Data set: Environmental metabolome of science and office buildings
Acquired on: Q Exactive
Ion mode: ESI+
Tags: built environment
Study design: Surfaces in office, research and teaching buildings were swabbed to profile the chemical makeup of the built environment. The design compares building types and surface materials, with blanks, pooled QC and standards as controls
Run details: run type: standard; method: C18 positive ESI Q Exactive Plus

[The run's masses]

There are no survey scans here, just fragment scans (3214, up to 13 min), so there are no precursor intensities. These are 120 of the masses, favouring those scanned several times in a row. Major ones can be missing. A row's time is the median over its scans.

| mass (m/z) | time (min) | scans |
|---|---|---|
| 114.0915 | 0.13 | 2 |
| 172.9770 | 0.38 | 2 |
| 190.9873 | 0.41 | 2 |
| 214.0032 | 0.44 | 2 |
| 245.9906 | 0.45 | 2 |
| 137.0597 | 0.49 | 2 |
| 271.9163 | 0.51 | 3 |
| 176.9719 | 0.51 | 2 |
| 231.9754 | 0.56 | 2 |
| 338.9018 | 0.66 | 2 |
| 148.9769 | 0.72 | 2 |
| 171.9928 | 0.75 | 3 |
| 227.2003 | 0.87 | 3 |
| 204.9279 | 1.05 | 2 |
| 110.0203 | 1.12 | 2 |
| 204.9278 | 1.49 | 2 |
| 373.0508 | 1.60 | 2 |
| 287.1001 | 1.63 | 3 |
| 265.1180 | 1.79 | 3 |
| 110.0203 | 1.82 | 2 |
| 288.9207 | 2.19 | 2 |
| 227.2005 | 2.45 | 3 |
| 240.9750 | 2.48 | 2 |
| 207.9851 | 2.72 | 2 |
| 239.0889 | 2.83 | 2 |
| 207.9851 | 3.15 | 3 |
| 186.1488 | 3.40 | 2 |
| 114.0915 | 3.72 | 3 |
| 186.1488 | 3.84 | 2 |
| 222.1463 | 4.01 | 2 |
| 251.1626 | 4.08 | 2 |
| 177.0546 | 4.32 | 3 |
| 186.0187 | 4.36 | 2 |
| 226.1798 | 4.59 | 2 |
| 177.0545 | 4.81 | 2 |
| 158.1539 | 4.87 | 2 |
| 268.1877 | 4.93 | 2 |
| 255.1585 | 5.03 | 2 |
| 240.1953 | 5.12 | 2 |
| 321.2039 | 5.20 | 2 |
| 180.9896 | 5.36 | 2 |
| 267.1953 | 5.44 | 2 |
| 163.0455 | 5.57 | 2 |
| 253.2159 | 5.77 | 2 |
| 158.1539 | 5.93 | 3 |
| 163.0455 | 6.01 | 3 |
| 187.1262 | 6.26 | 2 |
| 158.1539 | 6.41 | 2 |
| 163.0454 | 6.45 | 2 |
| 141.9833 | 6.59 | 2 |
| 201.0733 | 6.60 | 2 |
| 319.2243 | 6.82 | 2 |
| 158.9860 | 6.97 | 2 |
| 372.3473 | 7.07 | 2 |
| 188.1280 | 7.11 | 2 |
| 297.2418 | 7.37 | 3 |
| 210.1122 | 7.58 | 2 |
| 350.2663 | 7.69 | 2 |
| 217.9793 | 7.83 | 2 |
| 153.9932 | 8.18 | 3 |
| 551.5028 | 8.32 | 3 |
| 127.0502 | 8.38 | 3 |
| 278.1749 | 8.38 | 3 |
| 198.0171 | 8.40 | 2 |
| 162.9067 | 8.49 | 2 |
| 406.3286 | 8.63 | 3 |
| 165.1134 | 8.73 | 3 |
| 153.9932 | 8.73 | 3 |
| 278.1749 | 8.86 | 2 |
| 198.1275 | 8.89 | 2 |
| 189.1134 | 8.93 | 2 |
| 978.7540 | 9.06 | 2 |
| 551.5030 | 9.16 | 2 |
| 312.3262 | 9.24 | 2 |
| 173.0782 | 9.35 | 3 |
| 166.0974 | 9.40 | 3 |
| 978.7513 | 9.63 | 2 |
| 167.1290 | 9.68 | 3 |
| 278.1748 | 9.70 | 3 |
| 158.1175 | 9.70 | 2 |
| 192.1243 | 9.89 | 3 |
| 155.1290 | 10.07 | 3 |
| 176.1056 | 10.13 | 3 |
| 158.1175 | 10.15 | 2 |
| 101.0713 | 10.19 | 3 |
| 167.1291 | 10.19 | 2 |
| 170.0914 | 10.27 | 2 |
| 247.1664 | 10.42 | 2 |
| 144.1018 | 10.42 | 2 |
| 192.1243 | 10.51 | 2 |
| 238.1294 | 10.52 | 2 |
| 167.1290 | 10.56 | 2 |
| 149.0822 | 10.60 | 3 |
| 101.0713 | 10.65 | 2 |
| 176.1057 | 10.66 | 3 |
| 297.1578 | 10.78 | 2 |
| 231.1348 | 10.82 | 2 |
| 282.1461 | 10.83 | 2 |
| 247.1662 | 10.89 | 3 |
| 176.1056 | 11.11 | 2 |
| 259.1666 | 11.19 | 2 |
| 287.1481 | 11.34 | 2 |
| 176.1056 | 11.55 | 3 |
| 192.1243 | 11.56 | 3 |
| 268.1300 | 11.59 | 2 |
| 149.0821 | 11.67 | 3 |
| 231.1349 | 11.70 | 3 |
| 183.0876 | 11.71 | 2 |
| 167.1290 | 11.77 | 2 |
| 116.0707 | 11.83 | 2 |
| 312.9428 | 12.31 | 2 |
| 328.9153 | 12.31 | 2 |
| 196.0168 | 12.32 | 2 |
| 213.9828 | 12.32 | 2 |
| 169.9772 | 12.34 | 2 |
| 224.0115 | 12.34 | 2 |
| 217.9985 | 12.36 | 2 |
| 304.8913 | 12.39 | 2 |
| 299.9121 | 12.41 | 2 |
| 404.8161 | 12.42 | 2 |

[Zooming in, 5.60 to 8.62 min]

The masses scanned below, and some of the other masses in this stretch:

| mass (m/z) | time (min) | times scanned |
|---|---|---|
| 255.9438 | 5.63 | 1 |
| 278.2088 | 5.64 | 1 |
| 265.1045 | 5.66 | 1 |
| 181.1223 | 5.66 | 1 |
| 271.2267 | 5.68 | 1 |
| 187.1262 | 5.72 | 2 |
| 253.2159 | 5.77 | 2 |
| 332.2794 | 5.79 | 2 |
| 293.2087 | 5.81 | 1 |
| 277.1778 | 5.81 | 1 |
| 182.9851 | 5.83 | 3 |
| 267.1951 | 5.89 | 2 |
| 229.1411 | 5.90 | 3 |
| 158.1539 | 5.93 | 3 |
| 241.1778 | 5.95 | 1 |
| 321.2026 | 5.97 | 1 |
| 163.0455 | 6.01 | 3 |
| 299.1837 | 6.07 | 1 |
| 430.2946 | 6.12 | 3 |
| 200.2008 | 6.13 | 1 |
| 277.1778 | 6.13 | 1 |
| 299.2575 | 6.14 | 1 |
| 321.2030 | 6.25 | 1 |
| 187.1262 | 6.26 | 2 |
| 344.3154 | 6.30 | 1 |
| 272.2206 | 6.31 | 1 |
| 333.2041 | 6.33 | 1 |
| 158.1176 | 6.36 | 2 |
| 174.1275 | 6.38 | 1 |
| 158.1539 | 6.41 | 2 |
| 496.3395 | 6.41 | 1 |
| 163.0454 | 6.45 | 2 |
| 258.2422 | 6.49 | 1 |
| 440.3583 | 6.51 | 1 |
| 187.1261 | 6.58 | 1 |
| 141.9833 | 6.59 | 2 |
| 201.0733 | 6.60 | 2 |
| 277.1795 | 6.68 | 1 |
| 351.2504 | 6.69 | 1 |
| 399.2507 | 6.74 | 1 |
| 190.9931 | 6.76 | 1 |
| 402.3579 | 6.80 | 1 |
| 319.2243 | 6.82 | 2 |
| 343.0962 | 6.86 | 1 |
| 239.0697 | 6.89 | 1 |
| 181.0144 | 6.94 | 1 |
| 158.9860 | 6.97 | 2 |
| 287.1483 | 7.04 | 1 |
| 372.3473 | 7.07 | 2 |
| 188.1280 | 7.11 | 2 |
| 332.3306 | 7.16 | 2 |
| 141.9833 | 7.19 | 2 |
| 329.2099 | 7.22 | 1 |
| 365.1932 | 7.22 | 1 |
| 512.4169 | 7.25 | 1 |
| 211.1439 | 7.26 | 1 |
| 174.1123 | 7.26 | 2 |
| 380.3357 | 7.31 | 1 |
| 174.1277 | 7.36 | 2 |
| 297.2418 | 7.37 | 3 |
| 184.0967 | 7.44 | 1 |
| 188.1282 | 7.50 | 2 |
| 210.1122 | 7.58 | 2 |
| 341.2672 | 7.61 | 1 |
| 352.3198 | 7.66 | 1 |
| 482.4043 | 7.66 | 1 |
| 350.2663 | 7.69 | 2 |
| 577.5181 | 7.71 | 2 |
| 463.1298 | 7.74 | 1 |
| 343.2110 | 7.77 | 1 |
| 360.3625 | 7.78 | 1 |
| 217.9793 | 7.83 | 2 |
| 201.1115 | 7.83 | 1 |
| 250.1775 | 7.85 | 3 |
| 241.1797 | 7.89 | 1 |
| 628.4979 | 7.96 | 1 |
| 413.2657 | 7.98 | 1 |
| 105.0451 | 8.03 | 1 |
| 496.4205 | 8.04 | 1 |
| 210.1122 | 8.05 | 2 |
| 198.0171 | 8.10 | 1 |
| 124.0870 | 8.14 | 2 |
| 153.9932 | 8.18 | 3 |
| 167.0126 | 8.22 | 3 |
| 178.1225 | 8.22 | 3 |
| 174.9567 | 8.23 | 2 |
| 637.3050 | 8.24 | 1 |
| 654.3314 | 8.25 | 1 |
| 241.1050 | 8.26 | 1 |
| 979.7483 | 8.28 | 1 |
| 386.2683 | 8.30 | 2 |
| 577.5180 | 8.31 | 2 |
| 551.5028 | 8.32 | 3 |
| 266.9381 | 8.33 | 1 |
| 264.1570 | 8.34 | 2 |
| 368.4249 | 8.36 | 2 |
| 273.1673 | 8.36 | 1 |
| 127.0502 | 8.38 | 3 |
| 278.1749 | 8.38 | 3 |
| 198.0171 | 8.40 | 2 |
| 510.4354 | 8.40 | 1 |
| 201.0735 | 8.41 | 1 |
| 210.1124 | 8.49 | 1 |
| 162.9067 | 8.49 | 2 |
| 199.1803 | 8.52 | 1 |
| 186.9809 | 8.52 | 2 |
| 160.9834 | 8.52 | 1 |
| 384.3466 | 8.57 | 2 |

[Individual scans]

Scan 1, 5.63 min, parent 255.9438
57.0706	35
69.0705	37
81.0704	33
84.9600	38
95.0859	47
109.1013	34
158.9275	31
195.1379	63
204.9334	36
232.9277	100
No confident formula. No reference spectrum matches.

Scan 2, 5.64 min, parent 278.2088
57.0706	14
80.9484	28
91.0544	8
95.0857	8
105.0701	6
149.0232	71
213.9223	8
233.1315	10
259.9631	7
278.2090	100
Ion formula C15H29NNaO2+; adduct and structure open. Another ion of the same compound would help confirm this.

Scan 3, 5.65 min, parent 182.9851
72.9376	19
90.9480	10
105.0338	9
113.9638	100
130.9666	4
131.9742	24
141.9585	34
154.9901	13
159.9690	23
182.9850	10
Reads as inorganic or metal-containing ion.

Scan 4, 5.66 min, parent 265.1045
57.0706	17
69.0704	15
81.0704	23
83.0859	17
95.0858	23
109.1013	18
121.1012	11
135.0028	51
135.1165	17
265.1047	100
Small ions: 135.1165 C10H15+, 121.1012 C9H13+, 109.1013 C8H13+, 95.0858 C7H11+, 83.0859 C6H11+, 81.0704 C6H9+, 69.0704 C5H9+. No confident formula. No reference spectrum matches.

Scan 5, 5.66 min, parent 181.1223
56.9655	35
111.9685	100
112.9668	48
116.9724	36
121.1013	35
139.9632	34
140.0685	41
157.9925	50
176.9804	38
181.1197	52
C11H17O2+; most likely C11H16O2 as [M+H]+. No structure assigned. Much of the strong signal is not assigned to this ion.

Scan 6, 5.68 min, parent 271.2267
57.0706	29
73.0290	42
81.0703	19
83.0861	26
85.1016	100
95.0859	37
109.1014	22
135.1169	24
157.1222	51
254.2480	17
Tentative composition C16H31O3+.
Fragment ions:
- 157.1222 = C9H17O2+
- 135.1169 = C10H15+
- 109.1014 = C8H13+
- 95.0859 = C7H11+
- 85.1016 = C6H13+
- 83.0861 = C6H11+
- 81.0703 = C6H9+
- 73.0290 = C3H5O2+
- 57.0706 = C4H9+

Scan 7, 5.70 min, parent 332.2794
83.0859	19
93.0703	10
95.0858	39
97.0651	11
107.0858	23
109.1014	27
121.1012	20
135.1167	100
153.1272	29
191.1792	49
C18H38NO4+; most likely C18H34O4 as [M+NH4]+. No structure assigned.
Fragment ions:
- 153.1272 = C10H17O+
- 135.1167 = C10H15+
- 121.1012 = C9H13+
- 109.1014 = C8H13+
- 107.0858 = C8H11+
- 97.0651 = C6H9O+
- 95.0858 = C7H11+
- 93.0703 = C7H9+
- 83.0859 = C6H11+
Structure candidates for C18H34O4 [M+NH4]+, most likely first:
- CC(C)CC(C)(C#CC(C)(CC(C)C)OCCO)OCCO (0.15)
- not listed (0.85)

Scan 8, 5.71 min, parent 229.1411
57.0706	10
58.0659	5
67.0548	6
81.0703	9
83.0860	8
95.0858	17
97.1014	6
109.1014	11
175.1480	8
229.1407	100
Tentative composition C10H22NaO4+. This spectrum alone may not be enough to confirm it.
Fragment ions:
- 229.1407 = precursor
- 109.1014 = C8H13+
- 97.1014 = C7H13+
- 95.0858 = C7H11+
- 83.0860 = C6H11+
- 81.0703 = C6H9+
- 67.0548 = C5H7+
- 57.0706 = C4H9+

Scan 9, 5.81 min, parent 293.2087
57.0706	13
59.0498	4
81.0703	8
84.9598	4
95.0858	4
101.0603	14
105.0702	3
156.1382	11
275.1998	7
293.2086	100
Ion formula C16H30NaO3+; adduct and structure open. Another ion of the same compound would help confirm this.
Fragment ions:
- 293.2086 = precursor
- 105.0702 = C8H9+
- 101.0603 = C5H9O2+
- 95.0858 = C7H11+
- 81.0703 = C6H9+
- 59.0498 = C3H7O+
- 57.0706 = C4H9+

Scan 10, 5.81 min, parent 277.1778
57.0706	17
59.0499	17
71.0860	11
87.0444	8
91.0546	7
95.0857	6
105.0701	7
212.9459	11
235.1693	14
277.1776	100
Ion formula C15H26NaO3+; adduct and structure open. Another ion of the same compound would help confirm this.
Fragment ions:
- 277.1776 = precursor
- 235.1693 = C15H23O2+
- 105.0701 = C8H9+
- 95.0857 = C7H11+
- 91.0546 = C7H7+
- 87.0444 = C4H7O2+
- 71.0860 = C5H11+
- 59.0499 = C3H7O+
- 57.0706 = C4H9+

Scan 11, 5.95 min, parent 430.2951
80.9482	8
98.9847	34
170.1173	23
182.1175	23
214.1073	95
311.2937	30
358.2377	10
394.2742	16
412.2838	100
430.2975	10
Ion formula C26H40NO4+; adduct and structure open.

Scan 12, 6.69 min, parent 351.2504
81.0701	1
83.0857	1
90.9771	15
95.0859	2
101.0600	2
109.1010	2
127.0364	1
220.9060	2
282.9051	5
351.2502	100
Tentative composition C19H36NaO4+. Another ion of the same compound would help confirm this.

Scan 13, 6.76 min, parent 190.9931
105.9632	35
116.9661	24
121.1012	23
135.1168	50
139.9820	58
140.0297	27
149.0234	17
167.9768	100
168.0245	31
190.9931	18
No confident formula. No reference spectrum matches.

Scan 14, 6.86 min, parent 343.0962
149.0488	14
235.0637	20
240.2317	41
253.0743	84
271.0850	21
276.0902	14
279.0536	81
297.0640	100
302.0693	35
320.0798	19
No confident formula. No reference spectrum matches.

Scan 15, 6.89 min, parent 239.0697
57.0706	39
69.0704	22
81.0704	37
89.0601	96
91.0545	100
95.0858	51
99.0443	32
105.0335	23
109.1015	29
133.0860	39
Tentative composition C15H11O3+. This spectrum alone may not be enough to confirm it.

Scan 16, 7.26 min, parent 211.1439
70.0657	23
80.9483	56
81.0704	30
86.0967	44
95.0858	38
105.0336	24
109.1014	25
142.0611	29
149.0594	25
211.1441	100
Tentative composition C11H19N2O2+.
Fragment ions:
- 211.1441 = precursor
- 109.1014 = C8H13+
- 105.0336 = C7H5O+
- 95.0858 = C7H11+
- 86.0967 = C5H12N+
- 81.0704 = C6H9+
- 70.0657 = C4H8N+

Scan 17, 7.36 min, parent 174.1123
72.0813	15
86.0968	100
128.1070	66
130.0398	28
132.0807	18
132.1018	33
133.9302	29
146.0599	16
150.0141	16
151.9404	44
Ion formula C8H16NO3+; adduct and structure open. Likely class: Carboxylic acids and derivatives.
Fragment ions:
- 132.1018 = C6H14NO2+ (loss of C2H2O)
- 128.1070 = C7H14NO+ (loss of CH2O2)
- 86.0968 = C5H12N+ (loss of C3H4O3)
- 72.0813 = C4H10N+
Structure candidates for C8H15NO3 [M+H]+, most likely first:
- N-acetyl-l-leucine, CC(=O)NC(CC(C)C)C(=O)O (0.26)
- N-Acetyl-allo-isoleucine, CCC(C)C(NC(C)=O)C(=O)O (0.20)
- N-acetyl-d-norleucine, CCCCC(NC(C)=O)C(=O)O (0.04)
- not listed (0.50)

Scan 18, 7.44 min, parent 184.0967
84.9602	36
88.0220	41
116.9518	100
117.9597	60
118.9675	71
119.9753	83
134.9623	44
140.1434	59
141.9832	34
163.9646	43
Tentative composition C9H14NO3+. This spectrum alone may not be enough to confirm it. Much of the strong signal is not assigned to this ion.

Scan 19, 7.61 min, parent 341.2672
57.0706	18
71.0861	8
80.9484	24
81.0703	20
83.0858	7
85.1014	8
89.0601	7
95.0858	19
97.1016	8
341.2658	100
Small ions: 97.1016 C7H13+, 95.0858 C7H11+, 89.0601 C4H9O2+, 85.1014 C6H13+, 83.0858 C6H11+, 81.0703 C6H9+, 71.0861 C5H11+. Often a marker: 89.0601 (polyethylene glycol unit); isomers are possible. No confident formula. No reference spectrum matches.

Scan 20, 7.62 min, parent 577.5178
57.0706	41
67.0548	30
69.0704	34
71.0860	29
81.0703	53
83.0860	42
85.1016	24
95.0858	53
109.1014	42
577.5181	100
Tentative composition C37H69O4+.
Fragment ions:
- 577.5181 = precursor
- 109.1014 = C8H13+
- 95.0858 = C7H11+
- 85.1016 = C6H13+
- 83.0860 = C6H11+
- 81.0703 = C6H9+
- 71.0860 = C5H11+
- 69.0704 = C5H9+
- 67.0548 = C5H7+
- 57.0706 = C4H9+

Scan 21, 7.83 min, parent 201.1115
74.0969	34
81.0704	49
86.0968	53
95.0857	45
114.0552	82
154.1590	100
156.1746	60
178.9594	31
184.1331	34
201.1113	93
Small ions: 95.0857 C7H11+, 81.0704 C6H9+. No confident formula. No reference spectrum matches.

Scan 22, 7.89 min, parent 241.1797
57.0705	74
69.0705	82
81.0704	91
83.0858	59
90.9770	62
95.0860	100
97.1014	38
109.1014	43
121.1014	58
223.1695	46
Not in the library, but it fragments like FA 14:1 offset by +13.9793 = +O -H2. That gives C14H24O3 ([M+H]+). Probably CH2 oxidized to a carbonyl; the site is not known. The link is tentative.
Fragment ions:
- 223.1695 = C14H23O2+ (loss of H2O)
- 121.1014 = C9H13+
- 109.1014 = C8H13+
- 97.1014 = C7H13+
- 95.0860 = C7H11+
- 83.0858 = C6H11+
- 81.0704 = C6H9+
- 69.0705 = C5H9+
- 57.0705 = C4H9+

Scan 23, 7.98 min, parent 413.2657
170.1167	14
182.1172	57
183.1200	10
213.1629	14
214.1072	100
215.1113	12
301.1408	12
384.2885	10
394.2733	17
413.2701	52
No confident formula. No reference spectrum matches.

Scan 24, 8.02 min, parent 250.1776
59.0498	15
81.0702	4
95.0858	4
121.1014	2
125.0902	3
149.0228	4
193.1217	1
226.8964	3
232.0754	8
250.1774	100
Ion formula C13H25NNaO2+; adduct and structure open. Another ion of the same compound would help confirm this.
Fragment ions:
- 250.1774 = precursor
- 121.1014 = C9H13+
- 95.0858 = C7H11+
- 81.0702 = C6H9+
- 59.0498 = C3H7O+

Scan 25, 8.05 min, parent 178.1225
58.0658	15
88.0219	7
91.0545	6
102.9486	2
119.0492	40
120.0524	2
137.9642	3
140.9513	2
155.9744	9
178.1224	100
Ion formula C11H16NO+; adduct and structure open.
Fragment ions:
- 178.1224 = precursor
- 119.0492 = C8H7O+ (loss of C3H9N)
- 91.0545 = C7H7+ (loss of C4H9NO)
- 58.0658 = C3H8N+
Structure candidates for C11H16NO [M]+, most likely first:
- trimethyl(phenacyl)azanium, C[N+](C)(C)CC(=O)c1ccccc1 (0.23)
- (3-formylphenyl)methyl-trimethylazanium, C[N+](C)(C)Cc1cccc(C=O)c1 (0.18)
- (2-formylphenyl)methyl-trimethylazanium, C[N+](C)(C)Cc1ccccc1C=O (0.17)
- (4-formylphenyl)methyl-trimethylazanium, C[N+](C)(C)Cc1ccc(C=O)cc1 (0.04)
- not listed (0.38)

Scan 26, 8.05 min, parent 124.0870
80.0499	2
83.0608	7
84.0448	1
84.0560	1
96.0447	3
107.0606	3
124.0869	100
Ion formula C6H10N3+; adduct and structure open.
Fragment ions:
- 124.0869 = precursor
- 107.0606 = C6H7N2+ (loss of NH3)
- 84.0560 = C3H6N3+ (loss of C3H4)
- 83.0608 = C4H7N2+ (loss of C2H3N)
- 80.0499 = C5H6N+ (loss of CH4N2)

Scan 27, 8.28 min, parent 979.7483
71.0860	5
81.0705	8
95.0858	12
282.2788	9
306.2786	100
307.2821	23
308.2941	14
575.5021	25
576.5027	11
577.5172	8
Small ions: 95.0858 C7H11+, 81.0705 C6H9+. No confident formula. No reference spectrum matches.

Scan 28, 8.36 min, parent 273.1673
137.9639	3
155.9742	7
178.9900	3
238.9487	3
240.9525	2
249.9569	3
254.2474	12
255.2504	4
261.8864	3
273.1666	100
No confident formula. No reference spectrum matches.

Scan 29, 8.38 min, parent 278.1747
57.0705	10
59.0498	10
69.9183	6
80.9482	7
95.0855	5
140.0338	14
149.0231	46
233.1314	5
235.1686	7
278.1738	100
Precursor loses HNCO to 235.1686. Small ions: 149.0231 C8H5O3+, 95.0855 C7H11+, 59.0498 C3H7O+. Often a marker: 149.0231 (phthalate); isomers are possible. No confident formula. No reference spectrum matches.

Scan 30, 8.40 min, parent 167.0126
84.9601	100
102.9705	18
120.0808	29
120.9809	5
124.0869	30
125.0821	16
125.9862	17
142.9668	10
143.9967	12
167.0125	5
Likely calcium adduct ion: CaC5H7N2O2+. A better scan would help confirm this.

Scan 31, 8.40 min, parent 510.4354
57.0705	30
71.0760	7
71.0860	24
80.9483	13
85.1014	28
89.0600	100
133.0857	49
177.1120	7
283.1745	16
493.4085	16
Tentatively CCCCCCCCCCCCCCCOCCOCCOCCOCCOCCOCCO or a related isomer (C27H56O7, [M+NH4]+).
Fragment ions:
- 85.1014 = C6H13+
- 71.0860 = C5H11+
- 57.0705 = C4H9+

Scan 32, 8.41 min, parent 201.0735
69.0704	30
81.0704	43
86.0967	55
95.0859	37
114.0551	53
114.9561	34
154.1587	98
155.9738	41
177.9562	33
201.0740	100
Small ions: 69.0704 C5H9+. No confident formula. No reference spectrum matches.

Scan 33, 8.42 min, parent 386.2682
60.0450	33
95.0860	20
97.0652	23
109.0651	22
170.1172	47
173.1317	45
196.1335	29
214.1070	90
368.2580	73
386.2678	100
C24H36NO3+; most likely C24H35NO3 as [M+H]+. No structure assigned.
Fragment ions:
- 386.2678 = precursor
- 368.2580 = C24H34NO2+ (loss of H2O)
- 196.1335 = C11H18NO2+
- 170.1172 = C9H16NO2+
- 109.0651 = C7H9O+
- 97.0652 = C6H9O+
- 95.0860 = C7H11+
- 60.0450 = C2H6NO+

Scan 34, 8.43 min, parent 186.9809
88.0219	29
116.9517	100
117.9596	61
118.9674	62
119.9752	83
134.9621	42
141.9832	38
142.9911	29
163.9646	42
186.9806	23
Reads as inorganic or metal-containing ion.

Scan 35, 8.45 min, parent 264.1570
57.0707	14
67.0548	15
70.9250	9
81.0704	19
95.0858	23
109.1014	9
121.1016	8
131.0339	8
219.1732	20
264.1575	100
Reads as siloxane background ion. A better scan would help confirm this.

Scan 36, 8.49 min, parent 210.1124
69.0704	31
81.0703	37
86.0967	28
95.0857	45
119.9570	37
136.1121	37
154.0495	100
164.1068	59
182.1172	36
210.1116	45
C11H16NO3+; most likely C11H15NO3 as [M+H]+. No structure assigned.
Fragment ions:
- 210.1116 = precursor
- 182.1172 = C10H16NO2+ (loss of CO)
- 164.1068 = C10H14NO+ (loss of CH2O2)
- 154.0495 = C7H8NO3+ (loss of C4H8)
- 136.1121 = C9H14N+ (loss of C2H2O3)
- 95.0857 = C7H11+
- 86.0967 = C5H12N+
- 81.0703 = C6H9+
- 69.0704 = C5H9+

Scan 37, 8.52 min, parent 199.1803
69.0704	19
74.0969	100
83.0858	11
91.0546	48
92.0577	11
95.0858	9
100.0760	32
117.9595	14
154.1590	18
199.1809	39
Tentative composition C11H23N2O+.
Fragment ions:
- 199.1809 = precursor
- 154.1590 = C10H20N+ (loss of CH3NO)
- 100.0760 = C5H10NO+ (loss of C6H13N)
- 95.0858 = C7H11+
- 91.0546 = C7H7+
- 83.0858 = C6H11+
- 74.0969 = C4H12N+
- 69.0704 = C5H9+

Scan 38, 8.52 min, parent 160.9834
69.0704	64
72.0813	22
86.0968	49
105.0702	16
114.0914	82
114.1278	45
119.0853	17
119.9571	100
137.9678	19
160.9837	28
No confident formula. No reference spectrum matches.

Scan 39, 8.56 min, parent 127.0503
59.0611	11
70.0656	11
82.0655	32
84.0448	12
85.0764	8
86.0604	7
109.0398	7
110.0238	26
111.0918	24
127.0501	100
C5H7N2O2+; most likely C5H6N2O2 as [M+H]+. No structure assigned.

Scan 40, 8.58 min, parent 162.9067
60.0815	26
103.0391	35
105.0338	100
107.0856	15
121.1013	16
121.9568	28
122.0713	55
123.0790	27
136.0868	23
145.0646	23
No confident formula. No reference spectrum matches.

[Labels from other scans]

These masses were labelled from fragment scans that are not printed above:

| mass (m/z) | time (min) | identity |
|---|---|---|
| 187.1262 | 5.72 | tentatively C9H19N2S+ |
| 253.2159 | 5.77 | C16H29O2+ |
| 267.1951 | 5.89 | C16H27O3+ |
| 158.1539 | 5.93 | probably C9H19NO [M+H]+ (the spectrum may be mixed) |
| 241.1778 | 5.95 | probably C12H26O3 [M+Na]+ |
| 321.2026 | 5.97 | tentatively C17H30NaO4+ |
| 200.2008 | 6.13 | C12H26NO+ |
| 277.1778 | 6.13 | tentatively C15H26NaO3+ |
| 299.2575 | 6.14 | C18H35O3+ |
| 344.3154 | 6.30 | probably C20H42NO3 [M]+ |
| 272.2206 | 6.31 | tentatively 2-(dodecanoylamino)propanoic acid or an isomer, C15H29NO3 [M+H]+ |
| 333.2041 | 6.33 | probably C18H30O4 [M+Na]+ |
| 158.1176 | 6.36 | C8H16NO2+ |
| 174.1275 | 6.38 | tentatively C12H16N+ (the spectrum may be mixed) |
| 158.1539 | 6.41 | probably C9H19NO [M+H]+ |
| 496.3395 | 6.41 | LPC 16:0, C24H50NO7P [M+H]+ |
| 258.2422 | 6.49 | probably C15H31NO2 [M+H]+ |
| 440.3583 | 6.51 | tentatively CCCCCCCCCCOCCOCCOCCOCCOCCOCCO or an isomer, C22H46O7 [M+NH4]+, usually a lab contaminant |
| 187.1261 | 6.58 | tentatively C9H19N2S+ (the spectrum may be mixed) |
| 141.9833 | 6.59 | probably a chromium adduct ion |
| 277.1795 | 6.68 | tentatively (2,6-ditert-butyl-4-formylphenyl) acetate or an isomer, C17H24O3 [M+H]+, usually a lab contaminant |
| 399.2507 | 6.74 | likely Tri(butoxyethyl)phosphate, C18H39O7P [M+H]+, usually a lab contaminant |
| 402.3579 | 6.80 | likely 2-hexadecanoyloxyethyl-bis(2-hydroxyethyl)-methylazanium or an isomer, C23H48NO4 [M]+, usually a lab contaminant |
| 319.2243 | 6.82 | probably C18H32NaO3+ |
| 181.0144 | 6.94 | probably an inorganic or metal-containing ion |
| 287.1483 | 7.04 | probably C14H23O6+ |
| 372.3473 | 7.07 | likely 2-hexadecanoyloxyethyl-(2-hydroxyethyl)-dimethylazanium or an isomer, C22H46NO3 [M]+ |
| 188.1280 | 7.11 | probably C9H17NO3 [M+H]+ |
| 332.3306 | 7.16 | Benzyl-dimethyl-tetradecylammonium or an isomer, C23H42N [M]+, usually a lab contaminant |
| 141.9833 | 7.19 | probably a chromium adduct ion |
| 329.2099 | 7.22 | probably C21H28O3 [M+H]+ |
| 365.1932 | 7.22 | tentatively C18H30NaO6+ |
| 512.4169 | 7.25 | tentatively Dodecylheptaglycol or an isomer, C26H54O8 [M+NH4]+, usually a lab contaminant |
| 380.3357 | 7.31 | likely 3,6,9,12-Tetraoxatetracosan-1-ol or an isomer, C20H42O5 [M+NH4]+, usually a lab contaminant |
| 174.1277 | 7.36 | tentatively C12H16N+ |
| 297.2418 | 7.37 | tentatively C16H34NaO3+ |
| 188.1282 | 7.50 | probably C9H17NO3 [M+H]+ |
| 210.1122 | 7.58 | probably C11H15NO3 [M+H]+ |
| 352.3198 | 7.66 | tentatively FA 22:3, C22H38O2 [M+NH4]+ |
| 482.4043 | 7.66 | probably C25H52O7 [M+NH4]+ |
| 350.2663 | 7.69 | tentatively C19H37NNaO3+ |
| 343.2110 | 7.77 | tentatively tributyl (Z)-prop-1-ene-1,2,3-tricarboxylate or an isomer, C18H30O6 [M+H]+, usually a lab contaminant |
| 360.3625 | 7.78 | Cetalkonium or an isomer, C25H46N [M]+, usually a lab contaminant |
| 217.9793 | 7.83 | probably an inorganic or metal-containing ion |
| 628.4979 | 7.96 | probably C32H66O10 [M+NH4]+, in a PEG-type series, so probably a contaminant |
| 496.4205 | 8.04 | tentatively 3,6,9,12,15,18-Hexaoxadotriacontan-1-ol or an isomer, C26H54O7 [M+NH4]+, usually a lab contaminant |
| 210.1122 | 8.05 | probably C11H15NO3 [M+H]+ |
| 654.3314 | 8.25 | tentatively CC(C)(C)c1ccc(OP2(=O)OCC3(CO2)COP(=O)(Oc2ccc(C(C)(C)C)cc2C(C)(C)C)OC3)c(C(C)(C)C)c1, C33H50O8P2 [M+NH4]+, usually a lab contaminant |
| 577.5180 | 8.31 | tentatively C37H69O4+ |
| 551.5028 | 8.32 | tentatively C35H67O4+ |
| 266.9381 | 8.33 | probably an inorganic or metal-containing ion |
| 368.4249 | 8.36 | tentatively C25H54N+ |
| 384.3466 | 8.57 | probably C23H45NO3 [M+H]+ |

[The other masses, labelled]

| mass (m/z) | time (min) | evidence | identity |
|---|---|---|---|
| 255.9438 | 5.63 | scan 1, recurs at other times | unknown (perhaps background, or a peak's tail) |
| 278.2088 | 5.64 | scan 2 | probably C15H29NNaO2+ |
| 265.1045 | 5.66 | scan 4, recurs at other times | unknown (perhaps background, or a peak's tail) |
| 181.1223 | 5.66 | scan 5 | probably C11H16O2 [M+H]+ (the spectrum may be mixed) |
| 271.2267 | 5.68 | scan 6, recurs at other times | tentatively C16H31O3+ (perhaps background, or a peak's tail) |
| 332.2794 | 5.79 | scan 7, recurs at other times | probably C18H34O4 [M+NH4]+ (perhaps background, or a peak's tail) |
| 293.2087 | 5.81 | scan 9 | probably C16H30NaO3+ |
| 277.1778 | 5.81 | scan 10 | probably C15H26NaO3+ |
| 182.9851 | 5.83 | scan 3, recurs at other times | probably an inorganic or metal-containing ion (perhaps background, or a peak's tail) |
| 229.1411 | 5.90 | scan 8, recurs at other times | tentatively C10H22NaO4+ (perhaps background, or a peak's tail) |
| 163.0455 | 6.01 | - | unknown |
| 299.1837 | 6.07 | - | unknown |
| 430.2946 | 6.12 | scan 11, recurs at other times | probably C26H40NO4+ (perhaps background, or a peak's tail) |
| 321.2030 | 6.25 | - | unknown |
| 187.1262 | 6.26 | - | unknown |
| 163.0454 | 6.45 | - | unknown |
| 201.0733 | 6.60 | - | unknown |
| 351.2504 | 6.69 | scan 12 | tentatively C19H36NaO4+ |
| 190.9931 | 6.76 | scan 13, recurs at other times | unknown (perhaps background, or a peak's tail) |
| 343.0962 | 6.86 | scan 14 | unknown |
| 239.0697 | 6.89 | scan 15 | tentatively C15H11O3+ |
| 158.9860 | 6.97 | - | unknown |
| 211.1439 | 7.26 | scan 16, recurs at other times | tentatively C11H19N2O2+ (perhaps background, or a peak's tail) |
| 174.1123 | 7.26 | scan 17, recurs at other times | C8H16NO3+ (perhaps background, or a peak's tail) |
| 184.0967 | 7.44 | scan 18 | tentatively C9H14NO3+ (the spectrum may be mixed) |
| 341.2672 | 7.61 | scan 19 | unknown |
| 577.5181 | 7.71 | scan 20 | tentatively C37H69O4+ |
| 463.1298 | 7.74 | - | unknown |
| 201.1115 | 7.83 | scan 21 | unknown |
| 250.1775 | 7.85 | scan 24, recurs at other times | probably C13H25NNaO2+ (perhaps background, or a peak's tail) |
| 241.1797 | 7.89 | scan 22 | probably C14H24O3 [M+H]+ |
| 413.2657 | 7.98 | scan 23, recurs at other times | unknown (perhaps background, or a peak's tail) |
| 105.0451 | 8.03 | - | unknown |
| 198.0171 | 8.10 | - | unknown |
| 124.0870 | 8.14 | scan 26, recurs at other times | C6H10N3+ (perhaps background, or a peak's tail) |
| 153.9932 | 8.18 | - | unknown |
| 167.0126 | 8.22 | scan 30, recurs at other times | probably a calcium adduct ion (perhaps background, or a peak's tail) |
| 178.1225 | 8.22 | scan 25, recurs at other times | C11H16NO+ (perhaps background, or a peak's tail) |
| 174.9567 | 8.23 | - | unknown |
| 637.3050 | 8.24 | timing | probably [M+H]+ of the molecule that gives 654.3314 (C33H50O8P2), usually a lab contaminant |
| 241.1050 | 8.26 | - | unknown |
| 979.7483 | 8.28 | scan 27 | unknown |
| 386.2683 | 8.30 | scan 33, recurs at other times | probably C24H35NO3 [M+H]+ (perhaps background, or a peak's tail) |
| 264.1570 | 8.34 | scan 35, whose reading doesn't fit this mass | unknown |
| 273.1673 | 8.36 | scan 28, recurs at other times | unknown (perhaps background, or a peak's tail) |
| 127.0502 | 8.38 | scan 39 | probably C5H6N2O2 [M+H]+ |
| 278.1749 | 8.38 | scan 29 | unknown |
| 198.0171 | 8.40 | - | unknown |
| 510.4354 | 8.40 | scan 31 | tentatively CCCCCCCCCCCCCCCOCCOCCOCCOCCOCCOCCO or an isomer, C27H56O7 [M+NH4]+, usually a lab contaminant |
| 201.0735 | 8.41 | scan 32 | unknown |
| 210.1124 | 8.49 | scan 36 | probably C11H15NO3 [M+H]+ |
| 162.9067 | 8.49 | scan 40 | unknown |
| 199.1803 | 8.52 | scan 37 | tentatively C11H23N2O+ |
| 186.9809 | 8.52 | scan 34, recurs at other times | probably an inorganic or metal-containing ion (perhaps background, or a peak's tail) |
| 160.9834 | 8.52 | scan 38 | unknown |

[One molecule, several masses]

- At 8.25 min, 2 masses probably come from one molecule, tentatively CC(C)(C)c1ccc(OP2(=O)OCC3(CO2)COP(=O)(Oc2ccc(C(C)(C)C)cc2C(C)(C)C)OC3)c(C(C)(C)C)c1 (C33H50O8P2), usually a lab contaminant: 654.3314 [M+NH4]+ and 637.3050 [M+H]+.